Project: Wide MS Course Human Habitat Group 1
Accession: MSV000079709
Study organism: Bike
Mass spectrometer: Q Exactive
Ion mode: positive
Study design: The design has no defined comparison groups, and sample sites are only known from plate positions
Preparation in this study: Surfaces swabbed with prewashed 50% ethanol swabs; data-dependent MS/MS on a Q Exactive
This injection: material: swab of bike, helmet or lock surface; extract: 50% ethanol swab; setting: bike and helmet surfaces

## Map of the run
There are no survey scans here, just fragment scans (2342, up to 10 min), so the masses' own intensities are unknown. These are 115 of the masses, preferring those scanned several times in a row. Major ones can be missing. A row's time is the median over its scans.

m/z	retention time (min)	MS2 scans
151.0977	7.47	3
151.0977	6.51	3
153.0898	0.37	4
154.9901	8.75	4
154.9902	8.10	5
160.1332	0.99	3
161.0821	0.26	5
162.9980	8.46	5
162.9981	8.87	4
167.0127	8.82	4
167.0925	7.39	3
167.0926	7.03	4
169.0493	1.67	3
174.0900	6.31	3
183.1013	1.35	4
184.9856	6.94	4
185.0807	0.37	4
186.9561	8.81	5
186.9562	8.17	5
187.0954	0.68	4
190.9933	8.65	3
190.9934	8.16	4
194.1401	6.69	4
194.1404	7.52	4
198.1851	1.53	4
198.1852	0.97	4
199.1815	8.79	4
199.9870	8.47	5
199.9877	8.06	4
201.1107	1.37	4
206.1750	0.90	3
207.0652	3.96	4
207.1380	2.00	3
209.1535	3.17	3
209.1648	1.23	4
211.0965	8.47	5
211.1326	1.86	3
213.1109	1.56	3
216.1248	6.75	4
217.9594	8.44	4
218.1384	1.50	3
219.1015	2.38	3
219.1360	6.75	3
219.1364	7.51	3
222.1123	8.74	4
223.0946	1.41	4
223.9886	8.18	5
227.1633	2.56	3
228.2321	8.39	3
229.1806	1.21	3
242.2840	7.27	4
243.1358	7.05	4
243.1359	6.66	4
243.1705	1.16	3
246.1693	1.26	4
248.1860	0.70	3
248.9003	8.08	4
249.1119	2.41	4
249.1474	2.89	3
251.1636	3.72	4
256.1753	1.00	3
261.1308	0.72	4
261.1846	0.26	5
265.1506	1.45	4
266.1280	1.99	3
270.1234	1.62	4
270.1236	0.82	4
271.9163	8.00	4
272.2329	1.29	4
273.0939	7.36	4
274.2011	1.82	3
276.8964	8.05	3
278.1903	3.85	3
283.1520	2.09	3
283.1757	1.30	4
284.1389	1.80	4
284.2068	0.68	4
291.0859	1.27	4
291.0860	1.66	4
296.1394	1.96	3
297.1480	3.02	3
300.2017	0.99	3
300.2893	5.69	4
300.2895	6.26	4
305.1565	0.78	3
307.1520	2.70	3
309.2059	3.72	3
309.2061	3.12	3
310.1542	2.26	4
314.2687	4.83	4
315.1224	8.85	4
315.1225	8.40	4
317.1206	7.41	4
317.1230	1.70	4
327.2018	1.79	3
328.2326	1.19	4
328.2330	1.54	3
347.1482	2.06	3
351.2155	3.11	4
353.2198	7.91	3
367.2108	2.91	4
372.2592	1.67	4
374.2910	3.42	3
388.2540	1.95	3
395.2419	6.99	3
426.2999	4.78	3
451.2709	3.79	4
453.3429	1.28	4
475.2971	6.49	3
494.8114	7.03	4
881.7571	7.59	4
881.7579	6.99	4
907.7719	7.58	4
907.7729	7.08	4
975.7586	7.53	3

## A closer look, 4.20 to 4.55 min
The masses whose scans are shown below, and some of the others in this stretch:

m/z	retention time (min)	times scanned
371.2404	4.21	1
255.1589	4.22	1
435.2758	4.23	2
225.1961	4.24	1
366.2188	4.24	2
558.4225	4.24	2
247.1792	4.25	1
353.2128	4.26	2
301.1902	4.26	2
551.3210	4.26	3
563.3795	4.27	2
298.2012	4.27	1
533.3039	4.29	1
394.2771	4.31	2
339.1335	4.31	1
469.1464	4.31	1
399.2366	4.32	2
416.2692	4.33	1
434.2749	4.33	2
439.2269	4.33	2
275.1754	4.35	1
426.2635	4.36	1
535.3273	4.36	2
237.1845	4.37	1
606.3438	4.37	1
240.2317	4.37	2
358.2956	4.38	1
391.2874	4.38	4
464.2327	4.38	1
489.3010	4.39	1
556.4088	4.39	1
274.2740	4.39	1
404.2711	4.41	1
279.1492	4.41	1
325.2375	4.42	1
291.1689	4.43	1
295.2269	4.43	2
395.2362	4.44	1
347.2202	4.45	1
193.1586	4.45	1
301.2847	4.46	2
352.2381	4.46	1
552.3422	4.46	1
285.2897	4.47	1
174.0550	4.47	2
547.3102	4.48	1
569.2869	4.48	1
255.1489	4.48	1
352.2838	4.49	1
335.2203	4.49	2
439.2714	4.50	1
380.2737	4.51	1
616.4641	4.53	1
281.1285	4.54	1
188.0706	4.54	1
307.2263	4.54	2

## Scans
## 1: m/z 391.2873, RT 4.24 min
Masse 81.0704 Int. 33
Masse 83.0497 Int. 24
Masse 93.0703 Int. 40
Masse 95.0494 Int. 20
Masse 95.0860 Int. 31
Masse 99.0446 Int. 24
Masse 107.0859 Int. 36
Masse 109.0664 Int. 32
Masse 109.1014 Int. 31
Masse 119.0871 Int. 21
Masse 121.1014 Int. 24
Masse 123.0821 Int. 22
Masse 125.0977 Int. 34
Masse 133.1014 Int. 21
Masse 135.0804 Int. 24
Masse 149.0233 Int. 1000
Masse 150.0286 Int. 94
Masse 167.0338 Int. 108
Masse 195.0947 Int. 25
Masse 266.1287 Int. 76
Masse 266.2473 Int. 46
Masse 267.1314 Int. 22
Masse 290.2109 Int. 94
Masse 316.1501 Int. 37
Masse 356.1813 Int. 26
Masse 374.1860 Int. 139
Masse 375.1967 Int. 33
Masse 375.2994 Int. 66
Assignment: Tentative formulas, best first: C21H43O4S+ 0.20. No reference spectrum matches.

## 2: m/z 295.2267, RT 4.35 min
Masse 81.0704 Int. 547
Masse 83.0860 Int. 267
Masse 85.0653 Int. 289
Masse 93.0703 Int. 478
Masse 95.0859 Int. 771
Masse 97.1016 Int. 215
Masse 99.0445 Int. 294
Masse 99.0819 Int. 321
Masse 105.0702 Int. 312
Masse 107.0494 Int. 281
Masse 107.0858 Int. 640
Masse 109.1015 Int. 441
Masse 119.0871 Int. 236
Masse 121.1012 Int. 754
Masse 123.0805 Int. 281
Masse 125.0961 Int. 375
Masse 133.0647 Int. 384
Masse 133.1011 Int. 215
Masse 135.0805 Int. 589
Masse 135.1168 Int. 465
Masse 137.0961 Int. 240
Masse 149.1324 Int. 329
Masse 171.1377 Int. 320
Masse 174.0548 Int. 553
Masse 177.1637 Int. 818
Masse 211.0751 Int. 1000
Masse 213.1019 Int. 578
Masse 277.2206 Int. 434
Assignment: Likely formula C18H30O3 ([M+H]+, ion C18H31O3+). (p = 0.94).
Peak assignments:
- 81.0704: C6H9+
- 83.0860: C6H11+
- 85.0653: C5H9O+
- 93.0703: C7H9+
- 95.0859: C7H11+
- 97.1016: C7H13+
- 99.0445: C5H7O2+
- 105.0702: C8H9+
- 107.0494: C7H7O+
- 107.0858: C8H11+
- 109.1015: C8H13+
- 123.0805: C8H11O+
- 125.0961: C8H13O+
- 133.0647: C9H9O+
- 133.1011: C10H13+
- 135.0805: C9H11O+
- 135.1168: C10H15+
- 137.0961: C9H13O+
- 149.1324: C11H17+
- 171.1377: C10H19O2+
- 177.1637: C13H21+

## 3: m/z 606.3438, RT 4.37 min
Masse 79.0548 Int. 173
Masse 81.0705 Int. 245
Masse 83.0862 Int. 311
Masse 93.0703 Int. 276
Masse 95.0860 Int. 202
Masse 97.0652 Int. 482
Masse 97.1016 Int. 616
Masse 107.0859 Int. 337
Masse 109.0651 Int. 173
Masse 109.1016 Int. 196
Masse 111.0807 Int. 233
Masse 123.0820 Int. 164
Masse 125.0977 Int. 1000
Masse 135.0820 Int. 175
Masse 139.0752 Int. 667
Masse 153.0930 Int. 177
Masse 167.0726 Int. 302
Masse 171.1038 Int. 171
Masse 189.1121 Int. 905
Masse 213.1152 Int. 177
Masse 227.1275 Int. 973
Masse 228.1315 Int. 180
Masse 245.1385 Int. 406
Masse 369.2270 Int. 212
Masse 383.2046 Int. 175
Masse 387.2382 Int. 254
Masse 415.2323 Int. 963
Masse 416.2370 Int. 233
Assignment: Low-mass fragments fit 111.0807 C7H11O+, 109.1016 C8H13+, 109.0651 C7H9O+, 107.0859 C8H11+, 97.1016 C7H13+, 97.0652 C6H9O+, 95.0860 C7H11+, 93.0703 C7H9+, 83.0862 C6H11+, 81.0705 C6H9+, 79.0548 C6H7+. No confident formula. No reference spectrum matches.

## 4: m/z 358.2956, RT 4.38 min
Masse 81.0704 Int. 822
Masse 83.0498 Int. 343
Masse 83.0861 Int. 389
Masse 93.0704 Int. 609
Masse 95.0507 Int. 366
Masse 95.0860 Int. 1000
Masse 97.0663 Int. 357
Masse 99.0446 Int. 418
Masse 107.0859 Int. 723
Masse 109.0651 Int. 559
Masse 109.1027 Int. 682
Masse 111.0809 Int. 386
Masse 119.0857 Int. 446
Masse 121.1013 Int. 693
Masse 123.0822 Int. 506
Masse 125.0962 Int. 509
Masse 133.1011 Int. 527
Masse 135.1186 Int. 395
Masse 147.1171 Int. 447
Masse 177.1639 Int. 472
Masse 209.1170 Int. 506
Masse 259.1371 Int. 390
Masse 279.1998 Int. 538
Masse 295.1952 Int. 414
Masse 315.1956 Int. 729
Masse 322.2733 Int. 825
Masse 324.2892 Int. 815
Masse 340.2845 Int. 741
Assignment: Ion formula C20H40NO4+; adduct and structure open.

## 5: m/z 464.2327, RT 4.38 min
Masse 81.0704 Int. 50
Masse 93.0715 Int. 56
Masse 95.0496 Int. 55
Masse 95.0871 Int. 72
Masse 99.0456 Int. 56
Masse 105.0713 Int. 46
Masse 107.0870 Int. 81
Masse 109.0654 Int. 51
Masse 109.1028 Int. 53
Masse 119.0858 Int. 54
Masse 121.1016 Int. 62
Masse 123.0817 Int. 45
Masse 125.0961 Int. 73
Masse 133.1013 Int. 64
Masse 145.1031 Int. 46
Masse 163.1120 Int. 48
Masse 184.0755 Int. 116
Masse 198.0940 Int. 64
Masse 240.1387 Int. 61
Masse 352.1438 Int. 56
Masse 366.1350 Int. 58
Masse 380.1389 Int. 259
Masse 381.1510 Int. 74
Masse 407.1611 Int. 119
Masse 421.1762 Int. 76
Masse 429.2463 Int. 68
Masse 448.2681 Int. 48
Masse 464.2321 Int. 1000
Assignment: Low-mass fragments fit 163.1120 C11H15O+, 133.1013 C10H13+, 125.0961 C8H13O+, 119.0858 C9H11+, 109.0654 C7H9O+, 95.0496 C6H7O+, 81.0704 C6H9+. No confident formula. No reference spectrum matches.

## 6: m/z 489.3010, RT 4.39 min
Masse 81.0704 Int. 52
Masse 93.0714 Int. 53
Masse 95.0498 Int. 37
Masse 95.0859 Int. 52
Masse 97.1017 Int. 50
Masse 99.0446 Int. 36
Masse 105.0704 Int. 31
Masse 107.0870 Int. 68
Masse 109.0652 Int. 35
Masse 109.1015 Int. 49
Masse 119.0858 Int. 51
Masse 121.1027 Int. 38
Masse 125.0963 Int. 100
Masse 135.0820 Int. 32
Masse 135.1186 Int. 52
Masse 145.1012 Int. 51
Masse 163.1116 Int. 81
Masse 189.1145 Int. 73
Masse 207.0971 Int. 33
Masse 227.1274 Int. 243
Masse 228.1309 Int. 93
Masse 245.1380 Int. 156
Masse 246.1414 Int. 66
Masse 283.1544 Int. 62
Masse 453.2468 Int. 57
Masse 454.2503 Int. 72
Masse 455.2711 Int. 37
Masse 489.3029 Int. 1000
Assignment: Low-mass fragments fit 163.1116 C11H15O+, 145.1012 C11H13+, 125.0963 C8H13O+, 119.0858 C9H11+, 109.1015 C8H13+, 109.0652 C7H9O+, 105.0704 C8H9+, 99.0446 C5H7O2+, 97.1017 C7H13+, 95.0859 C7H11+, 95.0498 C6H7O+, 81.0704 C6H9+. No confident formula. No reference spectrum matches.

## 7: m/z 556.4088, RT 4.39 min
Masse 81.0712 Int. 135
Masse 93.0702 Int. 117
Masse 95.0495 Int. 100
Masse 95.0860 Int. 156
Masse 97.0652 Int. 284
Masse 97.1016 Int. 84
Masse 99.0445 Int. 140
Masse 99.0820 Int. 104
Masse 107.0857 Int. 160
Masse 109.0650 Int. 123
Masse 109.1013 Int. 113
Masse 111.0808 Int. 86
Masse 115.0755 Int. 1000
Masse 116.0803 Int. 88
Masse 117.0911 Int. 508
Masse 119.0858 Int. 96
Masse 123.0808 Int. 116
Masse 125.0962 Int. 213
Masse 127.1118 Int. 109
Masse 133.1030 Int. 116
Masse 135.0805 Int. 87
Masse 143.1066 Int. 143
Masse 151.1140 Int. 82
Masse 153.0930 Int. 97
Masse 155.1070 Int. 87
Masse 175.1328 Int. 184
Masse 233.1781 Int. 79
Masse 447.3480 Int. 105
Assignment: Low-mass fragments fit 155.1070 C9H15O2+, 143.1066 C8H15O2+, 135.0805 C9H11O+, 127.1118 C8H15O+, 125.0962 C8H13O+, 123.0808 C8H11O+, 119.0858 C9H11+, 117.0911 C6H13O2+, 115.0755 C6H11O2+, 111.0808 C7H11O+, 109.1013 C8H13+, 109.0650 C7H9O+, 107.0857 C8H11+, 99.0445 C5H7O2+, 97.1016 C7H13+, 97.0652 C6H9O+, 95.0860 C7H11+, 95.0495 C6H7O+, 93.0702 C7H9+. No confident formula. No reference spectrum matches.

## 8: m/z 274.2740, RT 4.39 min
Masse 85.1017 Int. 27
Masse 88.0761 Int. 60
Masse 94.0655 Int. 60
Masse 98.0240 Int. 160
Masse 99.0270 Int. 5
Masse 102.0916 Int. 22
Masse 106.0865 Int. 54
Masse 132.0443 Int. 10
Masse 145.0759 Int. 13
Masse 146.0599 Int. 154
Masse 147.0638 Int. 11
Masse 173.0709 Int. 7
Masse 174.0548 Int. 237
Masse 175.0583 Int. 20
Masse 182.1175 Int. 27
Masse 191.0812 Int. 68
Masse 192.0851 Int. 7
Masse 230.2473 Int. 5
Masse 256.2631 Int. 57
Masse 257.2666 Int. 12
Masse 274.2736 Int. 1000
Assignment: Ion formula C16H36NO2+; adduct and structure open.

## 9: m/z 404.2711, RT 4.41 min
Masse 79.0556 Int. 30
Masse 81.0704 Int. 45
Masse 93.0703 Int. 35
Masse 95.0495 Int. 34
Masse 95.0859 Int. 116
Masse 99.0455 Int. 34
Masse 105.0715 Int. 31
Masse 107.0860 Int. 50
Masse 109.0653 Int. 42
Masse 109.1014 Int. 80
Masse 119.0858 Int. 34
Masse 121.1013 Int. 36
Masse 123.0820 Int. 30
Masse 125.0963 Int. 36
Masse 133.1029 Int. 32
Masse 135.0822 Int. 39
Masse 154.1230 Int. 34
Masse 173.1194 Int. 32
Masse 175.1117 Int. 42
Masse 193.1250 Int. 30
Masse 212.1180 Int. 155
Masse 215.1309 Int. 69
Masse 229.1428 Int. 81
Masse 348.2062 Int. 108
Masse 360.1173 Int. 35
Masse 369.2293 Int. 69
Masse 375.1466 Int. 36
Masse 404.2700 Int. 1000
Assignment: Low-mass fragments fit 154.1230 C9H16NO+, 125.0963 C8H13O+, 119.0858 C9H11+, 109.1014 C8H13+, 109.0653 C7H9O+, 107.0860 C8H11+, 95.0859 C7H11+, 95.0495 C6H7O+, 93.0703 C7H9+, 81.0704 C6H9+. No confident formula. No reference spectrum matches.

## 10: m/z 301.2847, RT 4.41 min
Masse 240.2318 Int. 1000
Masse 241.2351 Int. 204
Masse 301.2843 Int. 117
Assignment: Likely lauramidopropyl dimethylamine oxide, CCCCCCCCCCCC(=O)NCCC[N+](C)(C)[O-] or a close isomer (C17H36N2O2, [M+H]+). (p = 0.76).
Peak assignments:
- 240.2318: C15H30NO+ loss of C2H7NO
- 301.2843: C17H37N2O2+ precursor

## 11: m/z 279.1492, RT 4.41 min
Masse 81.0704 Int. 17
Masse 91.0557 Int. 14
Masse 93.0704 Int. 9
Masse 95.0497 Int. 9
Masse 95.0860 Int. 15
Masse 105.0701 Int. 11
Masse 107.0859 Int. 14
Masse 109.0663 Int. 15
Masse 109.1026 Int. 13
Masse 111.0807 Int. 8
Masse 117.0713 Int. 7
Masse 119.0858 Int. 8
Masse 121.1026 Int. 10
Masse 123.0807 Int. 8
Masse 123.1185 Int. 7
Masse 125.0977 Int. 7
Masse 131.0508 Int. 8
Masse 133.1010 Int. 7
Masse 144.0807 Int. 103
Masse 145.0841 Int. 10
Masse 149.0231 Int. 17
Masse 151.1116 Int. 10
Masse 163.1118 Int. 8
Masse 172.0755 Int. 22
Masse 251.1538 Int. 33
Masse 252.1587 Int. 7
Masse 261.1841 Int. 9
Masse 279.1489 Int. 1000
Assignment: Ion formula probably C18H19N2O+. (p = 0.57).
Peak assignments:
- 81.0704: C6H9+
- 93.0704: C7H9+
- 95.0497: C6H7O+
- 95.0860: C7H11+
- 105.0701: C8H9+
- 107.0859: C8H11+
- 111.0807: C7H11O+
- 119.0858: C9H11+
- 123.0807: C8H11O+
- 133.1010: C10H13+
- 144.0807: C10H10N+
- 151.1116: C10H15O+
- 163.1118: C11H15O+
- 172.0755: C11H10NO+
- 251.1538: C17H19N2+ loss of CO
- 279.1489: C18H19N2O+ precursor

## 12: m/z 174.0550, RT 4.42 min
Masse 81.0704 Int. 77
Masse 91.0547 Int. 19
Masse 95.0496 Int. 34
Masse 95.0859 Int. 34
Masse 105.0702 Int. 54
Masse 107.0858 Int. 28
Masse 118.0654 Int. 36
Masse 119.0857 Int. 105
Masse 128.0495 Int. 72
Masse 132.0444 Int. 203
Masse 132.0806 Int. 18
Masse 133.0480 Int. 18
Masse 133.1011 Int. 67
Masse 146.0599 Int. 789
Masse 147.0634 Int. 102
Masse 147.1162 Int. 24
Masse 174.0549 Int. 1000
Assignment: Likely formula C10H7NO2 ([M+H]+, ion C10H8NO2+). (p = 0.75).
Peak assignments:
- 118.0654: C8H8N+ loss of C2O2
- 128.0495: C9H6N+ loss of CH2O2
- 132.0444: C8H6NO+ loss of C2H2O
- 146.0599: C9H8NO+ loss of CO
- 174.0549: C10H8NO2+ precursor
Possible structures for C10H7NO2 [M+H]+ (probability):
- N-Phenylmaleimide, O=C1C=CC(=O)N1c1ccccc1 10%
- other 90%

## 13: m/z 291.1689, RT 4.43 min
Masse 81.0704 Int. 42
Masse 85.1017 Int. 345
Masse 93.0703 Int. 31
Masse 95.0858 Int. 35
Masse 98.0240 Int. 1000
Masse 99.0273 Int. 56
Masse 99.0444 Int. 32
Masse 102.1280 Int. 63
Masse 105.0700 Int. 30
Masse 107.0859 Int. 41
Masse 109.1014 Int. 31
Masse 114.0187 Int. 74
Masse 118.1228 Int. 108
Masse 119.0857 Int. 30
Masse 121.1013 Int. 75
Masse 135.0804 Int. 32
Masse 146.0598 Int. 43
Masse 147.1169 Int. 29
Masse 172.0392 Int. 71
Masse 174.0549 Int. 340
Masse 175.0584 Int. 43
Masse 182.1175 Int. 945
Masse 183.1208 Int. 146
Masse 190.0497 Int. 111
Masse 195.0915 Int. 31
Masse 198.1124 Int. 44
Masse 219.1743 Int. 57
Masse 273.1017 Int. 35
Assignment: Low-mass fragments fit 118.1228 C6H16NO+, 114.0187 C4H4NO3+, 102.1280 C6H16N+, 98.0240 C4H4NO2+, 85.1017 C6H13+. Tentative formulas, best first: C16H23N2O3+ 0.17. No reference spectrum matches.

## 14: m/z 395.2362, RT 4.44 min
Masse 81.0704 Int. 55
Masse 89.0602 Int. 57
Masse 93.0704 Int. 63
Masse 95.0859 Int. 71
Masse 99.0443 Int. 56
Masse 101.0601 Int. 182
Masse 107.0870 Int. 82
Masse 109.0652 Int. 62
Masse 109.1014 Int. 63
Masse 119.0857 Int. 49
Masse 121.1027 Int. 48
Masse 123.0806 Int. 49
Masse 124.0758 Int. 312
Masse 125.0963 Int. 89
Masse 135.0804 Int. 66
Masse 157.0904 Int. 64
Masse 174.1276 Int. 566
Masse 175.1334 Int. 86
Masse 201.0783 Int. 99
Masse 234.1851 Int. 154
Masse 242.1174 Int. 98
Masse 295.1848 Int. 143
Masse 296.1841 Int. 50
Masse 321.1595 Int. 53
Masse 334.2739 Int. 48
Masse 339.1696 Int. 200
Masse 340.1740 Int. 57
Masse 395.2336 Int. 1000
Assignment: Low-mass fragments fit 174.1276 C12H16N+, 135.0804 C9H11O+, 125.0963 C8H13O+, 124.0758 C7H10NO+, 123.0806 C8H11O+, 119.0857 C9H11+, 109.1014 C8H13+, 109.0652 C7H9O+, 101.0601 C5H9O2+, 99.0443 C5H7O2+, 95.0859 C7H11+, 93.0704 C7H9+, 89.0602 C4H9O2+, 81.0704 C6H9+. No confident formula. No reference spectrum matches.

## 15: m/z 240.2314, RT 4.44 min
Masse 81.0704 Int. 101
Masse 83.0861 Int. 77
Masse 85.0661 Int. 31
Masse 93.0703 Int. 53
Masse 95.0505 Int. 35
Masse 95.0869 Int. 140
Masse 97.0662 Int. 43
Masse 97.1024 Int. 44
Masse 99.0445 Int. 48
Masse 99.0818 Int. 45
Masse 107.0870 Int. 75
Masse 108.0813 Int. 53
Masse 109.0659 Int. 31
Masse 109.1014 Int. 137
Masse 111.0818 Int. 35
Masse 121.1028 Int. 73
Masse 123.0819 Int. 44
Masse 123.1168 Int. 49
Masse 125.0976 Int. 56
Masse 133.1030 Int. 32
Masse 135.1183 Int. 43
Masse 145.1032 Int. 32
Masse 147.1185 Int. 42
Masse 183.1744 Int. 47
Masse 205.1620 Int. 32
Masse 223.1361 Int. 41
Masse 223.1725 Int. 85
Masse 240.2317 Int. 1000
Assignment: Ion formula C15H30NO+; adduct and structure open. This scan alone may not settle the call.

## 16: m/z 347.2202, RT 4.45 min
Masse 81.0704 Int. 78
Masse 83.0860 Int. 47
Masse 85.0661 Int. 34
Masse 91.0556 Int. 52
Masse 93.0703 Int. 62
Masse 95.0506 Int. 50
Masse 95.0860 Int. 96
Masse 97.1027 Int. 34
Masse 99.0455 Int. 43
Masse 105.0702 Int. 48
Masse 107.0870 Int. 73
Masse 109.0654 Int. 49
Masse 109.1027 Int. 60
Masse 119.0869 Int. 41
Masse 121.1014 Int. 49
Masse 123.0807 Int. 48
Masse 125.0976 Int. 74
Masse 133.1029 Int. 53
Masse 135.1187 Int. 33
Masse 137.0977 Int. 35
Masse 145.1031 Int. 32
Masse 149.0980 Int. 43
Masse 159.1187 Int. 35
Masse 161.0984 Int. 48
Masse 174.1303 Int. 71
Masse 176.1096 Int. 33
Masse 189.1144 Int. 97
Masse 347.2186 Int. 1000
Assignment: Low-mass fragments fit 123.0807 C8H11O+, 109.0654 C7H9O+, 105.0702 C8H9+, 95.0860 C7H11+, 93.0703 C7H9+, 83.0860 C6H11+, 81.0704 C6H9+. No confident formula. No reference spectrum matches.

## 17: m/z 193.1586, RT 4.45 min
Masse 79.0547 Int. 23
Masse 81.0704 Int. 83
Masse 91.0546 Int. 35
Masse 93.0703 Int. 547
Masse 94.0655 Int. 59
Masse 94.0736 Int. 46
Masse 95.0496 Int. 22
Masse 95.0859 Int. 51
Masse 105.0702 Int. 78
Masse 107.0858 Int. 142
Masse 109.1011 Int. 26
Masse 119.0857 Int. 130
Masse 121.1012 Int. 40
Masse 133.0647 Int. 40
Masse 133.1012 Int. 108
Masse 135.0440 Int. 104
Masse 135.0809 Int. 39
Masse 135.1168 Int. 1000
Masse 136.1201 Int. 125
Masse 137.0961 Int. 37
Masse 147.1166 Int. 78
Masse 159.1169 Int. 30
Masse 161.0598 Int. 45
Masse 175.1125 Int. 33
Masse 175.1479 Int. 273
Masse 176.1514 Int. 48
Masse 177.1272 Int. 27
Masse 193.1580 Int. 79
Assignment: Likely formula C13H20O ([M+H]+, ion C13H21O+). (p = 0.79).
Peak assignments:
- 81.0704: C6H9+
- 93.0703: C7H9+
- 95.0859: C7H11+ loss of C6H10O
- 105.0702: C8H9+ loss of C5H12O
- 107.0858: C8H11+ loss of C5H10O
- 119.0857: C9H11+ loss of C4H10O
- 133.1012: C10H13+ loss of C3H8O
- 135.1168: C10H15+ loss of C3H6O
- 147.1166: C11H15+ loss of C2H6O
- 175.1479: C13H19+ loss of H2O
- 193.1580: C13H21O+ precursor
Possible structures for C13H20O [M+H]+ (probability):
- Ionone, CC(=O)C=CC1C(C)=CCCC1(C)C 10%
- 1-(3-methyl-6-prop-1-en-2-ylcyclohex-2-en-1-yl)propan-2-one, C=C(C)C1CCC(C)=CC1CC(C)=O 5%
- pseudoionone, CC(=O)C=CC=C(C)CCC=C(C)C 4%
- other 81%

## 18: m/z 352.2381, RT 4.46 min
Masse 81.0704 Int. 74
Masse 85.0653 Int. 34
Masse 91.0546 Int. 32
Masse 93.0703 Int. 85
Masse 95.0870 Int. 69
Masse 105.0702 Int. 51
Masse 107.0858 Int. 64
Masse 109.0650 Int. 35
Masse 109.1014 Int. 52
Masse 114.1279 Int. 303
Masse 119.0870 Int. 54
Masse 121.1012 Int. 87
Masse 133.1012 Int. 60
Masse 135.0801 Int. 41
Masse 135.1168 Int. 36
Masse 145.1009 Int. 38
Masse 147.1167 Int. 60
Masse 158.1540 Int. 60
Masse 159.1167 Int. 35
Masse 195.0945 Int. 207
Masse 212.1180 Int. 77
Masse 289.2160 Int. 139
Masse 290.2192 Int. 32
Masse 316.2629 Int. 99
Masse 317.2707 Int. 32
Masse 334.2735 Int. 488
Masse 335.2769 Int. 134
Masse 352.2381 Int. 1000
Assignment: Precursor loses HCl to 316.2629. Low-mass fragments fit 159.1167 C12H15+, 158.1540 C9H20NO+, 147.1167 C11H15+, 145.1009 C11H13+, 135.1168 C10H15+, 133.1012 C10H13+, 114.1279 C7H16N+, 109.1014 C8H13+, 109.0650 C7H9O+, 107.0858 C8H11+, 105.0702 C8H9+, 93.0703 C7H9+, 91.0546 C7H7+, 85.0653 C5H9O+, 81.0704 C6H9+. No confident formula. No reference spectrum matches.

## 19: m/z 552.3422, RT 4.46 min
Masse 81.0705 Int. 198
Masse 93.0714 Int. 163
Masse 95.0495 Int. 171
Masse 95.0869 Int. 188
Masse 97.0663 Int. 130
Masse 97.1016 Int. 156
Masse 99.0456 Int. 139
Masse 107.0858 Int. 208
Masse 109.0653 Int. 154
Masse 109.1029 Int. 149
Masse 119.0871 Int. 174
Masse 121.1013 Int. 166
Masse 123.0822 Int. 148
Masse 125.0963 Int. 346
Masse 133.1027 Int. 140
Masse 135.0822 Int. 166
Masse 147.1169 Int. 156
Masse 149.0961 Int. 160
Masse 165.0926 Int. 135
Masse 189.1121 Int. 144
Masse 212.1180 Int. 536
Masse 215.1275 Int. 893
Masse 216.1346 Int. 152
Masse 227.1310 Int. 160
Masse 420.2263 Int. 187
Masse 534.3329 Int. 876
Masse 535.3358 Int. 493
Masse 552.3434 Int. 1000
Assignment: Precursor loses H2O to 534.3329. Low-mass fragments fit 149.0961 C10H13O+, 147.1169 C11H15+, 125.0963 C8H13O+, 109.0653 C7H9O+, 107.0858 C8H11+, 97.1016 C7H13+, 95.0495 C6H7O+, 81.0705 C6H9+. No confident formula. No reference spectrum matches.

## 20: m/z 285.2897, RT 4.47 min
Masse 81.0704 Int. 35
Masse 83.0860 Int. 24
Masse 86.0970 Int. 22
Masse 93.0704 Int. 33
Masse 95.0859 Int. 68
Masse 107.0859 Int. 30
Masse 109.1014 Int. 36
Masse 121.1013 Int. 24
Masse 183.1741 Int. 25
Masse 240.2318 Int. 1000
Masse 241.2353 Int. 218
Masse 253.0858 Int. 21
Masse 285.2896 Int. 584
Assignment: Likely N-[3-(Dimethylamino)propyl]dodecanamide, CCCCCCCCCCCC(=O)NCCCN(C)C or a close isomer (C17H36N2O, [M+H]+). (p = 0.87). Class: Fatty Acyls.
Peak assignments:
- 95.0859: C7H11+
- 240.2318: C15H30NO+ loss of C2H7N
- 285.2896: C17H37N2O+ precursor

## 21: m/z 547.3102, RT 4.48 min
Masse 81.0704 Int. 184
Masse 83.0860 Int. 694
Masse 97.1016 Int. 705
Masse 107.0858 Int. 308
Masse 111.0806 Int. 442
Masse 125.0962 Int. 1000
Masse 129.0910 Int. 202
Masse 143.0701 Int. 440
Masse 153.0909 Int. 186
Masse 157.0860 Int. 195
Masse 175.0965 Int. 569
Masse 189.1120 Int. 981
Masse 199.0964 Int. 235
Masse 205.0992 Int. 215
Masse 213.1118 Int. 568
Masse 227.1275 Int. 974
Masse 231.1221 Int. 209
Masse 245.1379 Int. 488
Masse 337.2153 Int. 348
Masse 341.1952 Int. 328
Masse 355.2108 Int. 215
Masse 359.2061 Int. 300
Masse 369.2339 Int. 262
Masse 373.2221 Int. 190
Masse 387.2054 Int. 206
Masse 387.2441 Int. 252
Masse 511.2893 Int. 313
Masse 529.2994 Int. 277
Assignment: Ion formula probably C27H47O11+.
Peak assignments:
- 81.0704: C6H9+
- 83.0860: C6H11+
- 97.1016: C7H13+
- 107.0858: C8H11+
- 111.0806: C7H11O+
- 125.0962: C8H13O+
- 129.0910: C7H13O2+
- 143.0701: C7H11O3+
- 153.0909: C9H13O2+
- 157.0860: C8H13O3+
- 175.0965: C8H15O4+
- 189.1120: C9H17O4+
- 199.0964: C10H15O4+
- 213.1118: C11H17O4+
- 227.1275: C12H19O4+
- 231.1221: C11H19O5+
- 245.1379: C12H21O5+
- 341.1952: C18H29O6+
- 355.2108: C19H31O6+
- 359.2061: C18H31O7+
- 373.2221: C19H33O7+
- 511.2893: C27H43O9+ loss of 2 H2O
- 529.2994: C27H45O10+ loss of H2O

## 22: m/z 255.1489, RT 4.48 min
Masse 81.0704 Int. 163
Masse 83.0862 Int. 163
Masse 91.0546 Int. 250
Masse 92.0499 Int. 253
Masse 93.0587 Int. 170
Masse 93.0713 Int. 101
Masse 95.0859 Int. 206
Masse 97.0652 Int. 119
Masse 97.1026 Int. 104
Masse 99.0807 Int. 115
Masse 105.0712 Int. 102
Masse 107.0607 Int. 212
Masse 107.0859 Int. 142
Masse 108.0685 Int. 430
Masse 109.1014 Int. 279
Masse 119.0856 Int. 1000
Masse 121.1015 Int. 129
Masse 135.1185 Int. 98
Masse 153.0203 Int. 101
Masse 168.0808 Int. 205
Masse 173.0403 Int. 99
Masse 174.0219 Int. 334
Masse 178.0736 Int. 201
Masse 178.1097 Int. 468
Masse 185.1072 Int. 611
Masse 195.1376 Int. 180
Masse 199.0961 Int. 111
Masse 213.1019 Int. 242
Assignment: Precursor loses C3H6 to 213.1019. Tentative formulas, best first: C16H19N2O+ 0.80. The first would be C16H18N2O as [M+H]+. Under C16H19N2O+: assigned product ions: 213.1019 C13H13N2O+, 185.1072 C12H13N2+, 168.0808 C12H10N+, 119.0856 C9H11+, 109.1014 C8H13+, 107.0859 C8H11+, 107.0607 C6H7N2+, 99.0807 C6H11O+, 97.0652 C6H9O+, 95.0859 C7H11+, 92.0499 C6H6N+, 91.0546 C7H7+, 83.0862 C6H11+, 81.0704 C6H9+. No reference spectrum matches.

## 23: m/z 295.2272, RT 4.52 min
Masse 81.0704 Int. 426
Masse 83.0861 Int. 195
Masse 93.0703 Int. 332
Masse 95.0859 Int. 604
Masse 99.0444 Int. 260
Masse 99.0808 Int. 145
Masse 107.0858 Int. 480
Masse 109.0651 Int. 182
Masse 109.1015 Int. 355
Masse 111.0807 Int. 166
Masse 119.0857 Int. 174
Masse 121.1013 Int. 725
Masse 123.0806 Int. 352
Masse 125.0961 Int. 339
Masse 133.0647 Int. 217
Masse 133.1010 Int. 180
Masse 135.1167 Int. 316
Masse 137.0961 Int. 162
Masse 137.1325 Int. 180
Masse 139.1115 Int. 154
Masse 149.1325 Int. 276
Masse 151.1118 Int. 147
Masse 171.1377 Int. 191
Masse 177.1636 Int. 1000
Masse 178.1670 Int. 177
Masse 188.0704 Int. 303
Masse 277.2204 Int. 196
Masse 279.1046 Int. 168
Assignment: Likely formula C18H30O3 ([M+H]+, ion C18H31O3+). (p = 0.94).
Peak assignments:
- 81.0704: C6H9+
- 83.0861: C6H11+
- 93.0703: C7H9+
- 95.0859: C7H11+
- 99.0444: C5H7O2+
- 99.0808: C6H11O+
- 107.0858: C8H11+
- 109.0651: C7H9O+
- 109.1015: C8H13+
- 111.0807: C7H11O+
- 119.0857: C9H11+
- 123.0806: C8H11O+
- 125.0961: C8H13O+
- 133.0647: C9H9O+
- 133.1010: C10H13+
- 135.1167: C10H15+
- 137.0961: C9H13O+
- 137.1325: C10H17+
- 139.1115: C9H15O+
- 149.1325: C11H17+
- 151.1118: C10H15O+
- 171.1377: C10H19O2+
- 177.1636: C13H21+

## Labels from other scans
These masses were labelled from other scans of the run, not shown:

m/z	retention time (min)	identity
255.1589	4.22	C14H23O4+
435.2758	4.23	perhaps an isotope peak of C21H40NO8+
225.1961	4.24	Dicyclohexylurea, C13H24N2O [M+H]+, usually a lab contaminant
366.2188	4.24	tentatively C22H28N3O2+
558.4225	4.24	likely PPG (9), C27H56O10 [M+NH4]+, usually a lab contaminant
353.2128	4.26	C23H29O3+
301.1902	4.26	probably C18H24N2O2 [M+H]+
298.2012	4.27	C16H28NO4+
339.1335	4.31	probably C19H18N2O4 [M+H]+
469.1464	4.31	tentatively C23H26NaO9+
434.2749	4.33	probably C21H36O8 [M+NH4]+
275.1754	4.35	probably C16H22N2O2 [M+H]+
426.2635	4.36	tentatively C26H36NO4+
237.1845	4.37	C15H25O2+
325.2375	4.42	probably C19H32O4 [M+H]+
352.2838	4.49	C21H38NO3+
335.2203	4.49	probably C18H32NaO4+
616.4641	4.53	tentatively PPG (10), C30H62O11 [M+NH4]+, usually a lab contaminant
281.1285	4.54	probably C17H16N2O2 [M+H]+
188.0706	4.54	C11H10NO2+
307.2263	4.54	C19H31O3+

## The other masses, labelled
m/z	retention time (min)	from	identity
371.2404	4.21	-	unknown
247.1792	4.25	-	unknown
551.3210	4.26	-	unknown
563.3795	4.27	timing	probably [M+Na]+ of the molecule that gives 558.4225 (likely PPG (9)), usually a lab contaminant
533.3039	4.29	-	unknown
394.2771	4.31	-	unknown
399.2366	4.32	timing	probably [M+H-H2O]+ of the molecule that gives 434.2749 (C21H36O8)
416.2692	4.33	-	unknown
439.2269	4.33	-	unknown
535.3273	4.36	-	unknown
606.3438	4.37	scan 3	unknown
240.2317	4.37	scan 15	probably C15H30NO+
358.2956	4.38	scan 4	probably C20H40NO4+
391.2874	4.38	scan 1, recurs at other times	unknown (perhaps background, or a peak's tail)
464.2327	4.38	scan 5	unknown
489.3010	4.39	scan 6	unknown
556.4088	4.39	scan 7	unknown
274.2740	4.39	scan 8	probably C16H36NO2+
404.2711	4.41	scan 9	unknown
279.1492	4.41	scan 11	tentatively C18H19N2O+
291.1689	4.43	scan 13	unknown
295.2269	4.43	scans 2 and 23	probably C18H30O3 [M+H]+
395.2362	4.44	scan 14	unknown
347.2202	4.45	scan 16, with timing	probably [M+Na]+ of the molecule that gives 325.2375 (C19H32O4)
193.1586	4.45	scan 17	probably C13H20O [M+H]+
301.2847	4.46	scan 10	likely lauramidopropyl dimethylamine oxide or an isomer, C17H36N2O2 [M+H]+, usually a lab contaminant
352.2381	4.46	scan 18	unknown
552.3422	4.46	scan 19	unknown
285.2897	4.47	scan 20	likely N-[3-(Dimethylamino)propyl]dodecanamide or an isomer, C17H36N2O [M+H]+, usually a lab contaminant
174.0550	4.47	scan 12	probably C10H7NO2 [M+H]+
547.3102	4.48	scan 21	tentatively C27H47O11+
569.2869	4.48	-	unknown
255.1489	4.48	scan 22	unknown
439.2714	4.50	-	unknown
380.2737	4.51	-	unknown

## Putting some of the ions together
- At 4.24 min, 2 masses probably come from one molecule, likely PPG (9) (C27H56O10), usually a lab contaminant: 558.4225 [M+NH4]+ and 563.3795 [M+Na]+.
- At 4.33 min, 2 masses probably come from one molecule, C21H36O8: 434.2749 [M+NH4]+ and 399.2366 [M+H-H2O]+.
- At 4.42 min, 2 masses probably come from one molecule, C19H32O4: 325.2375 [M+H]+ and 347.2202 [M+Na]+.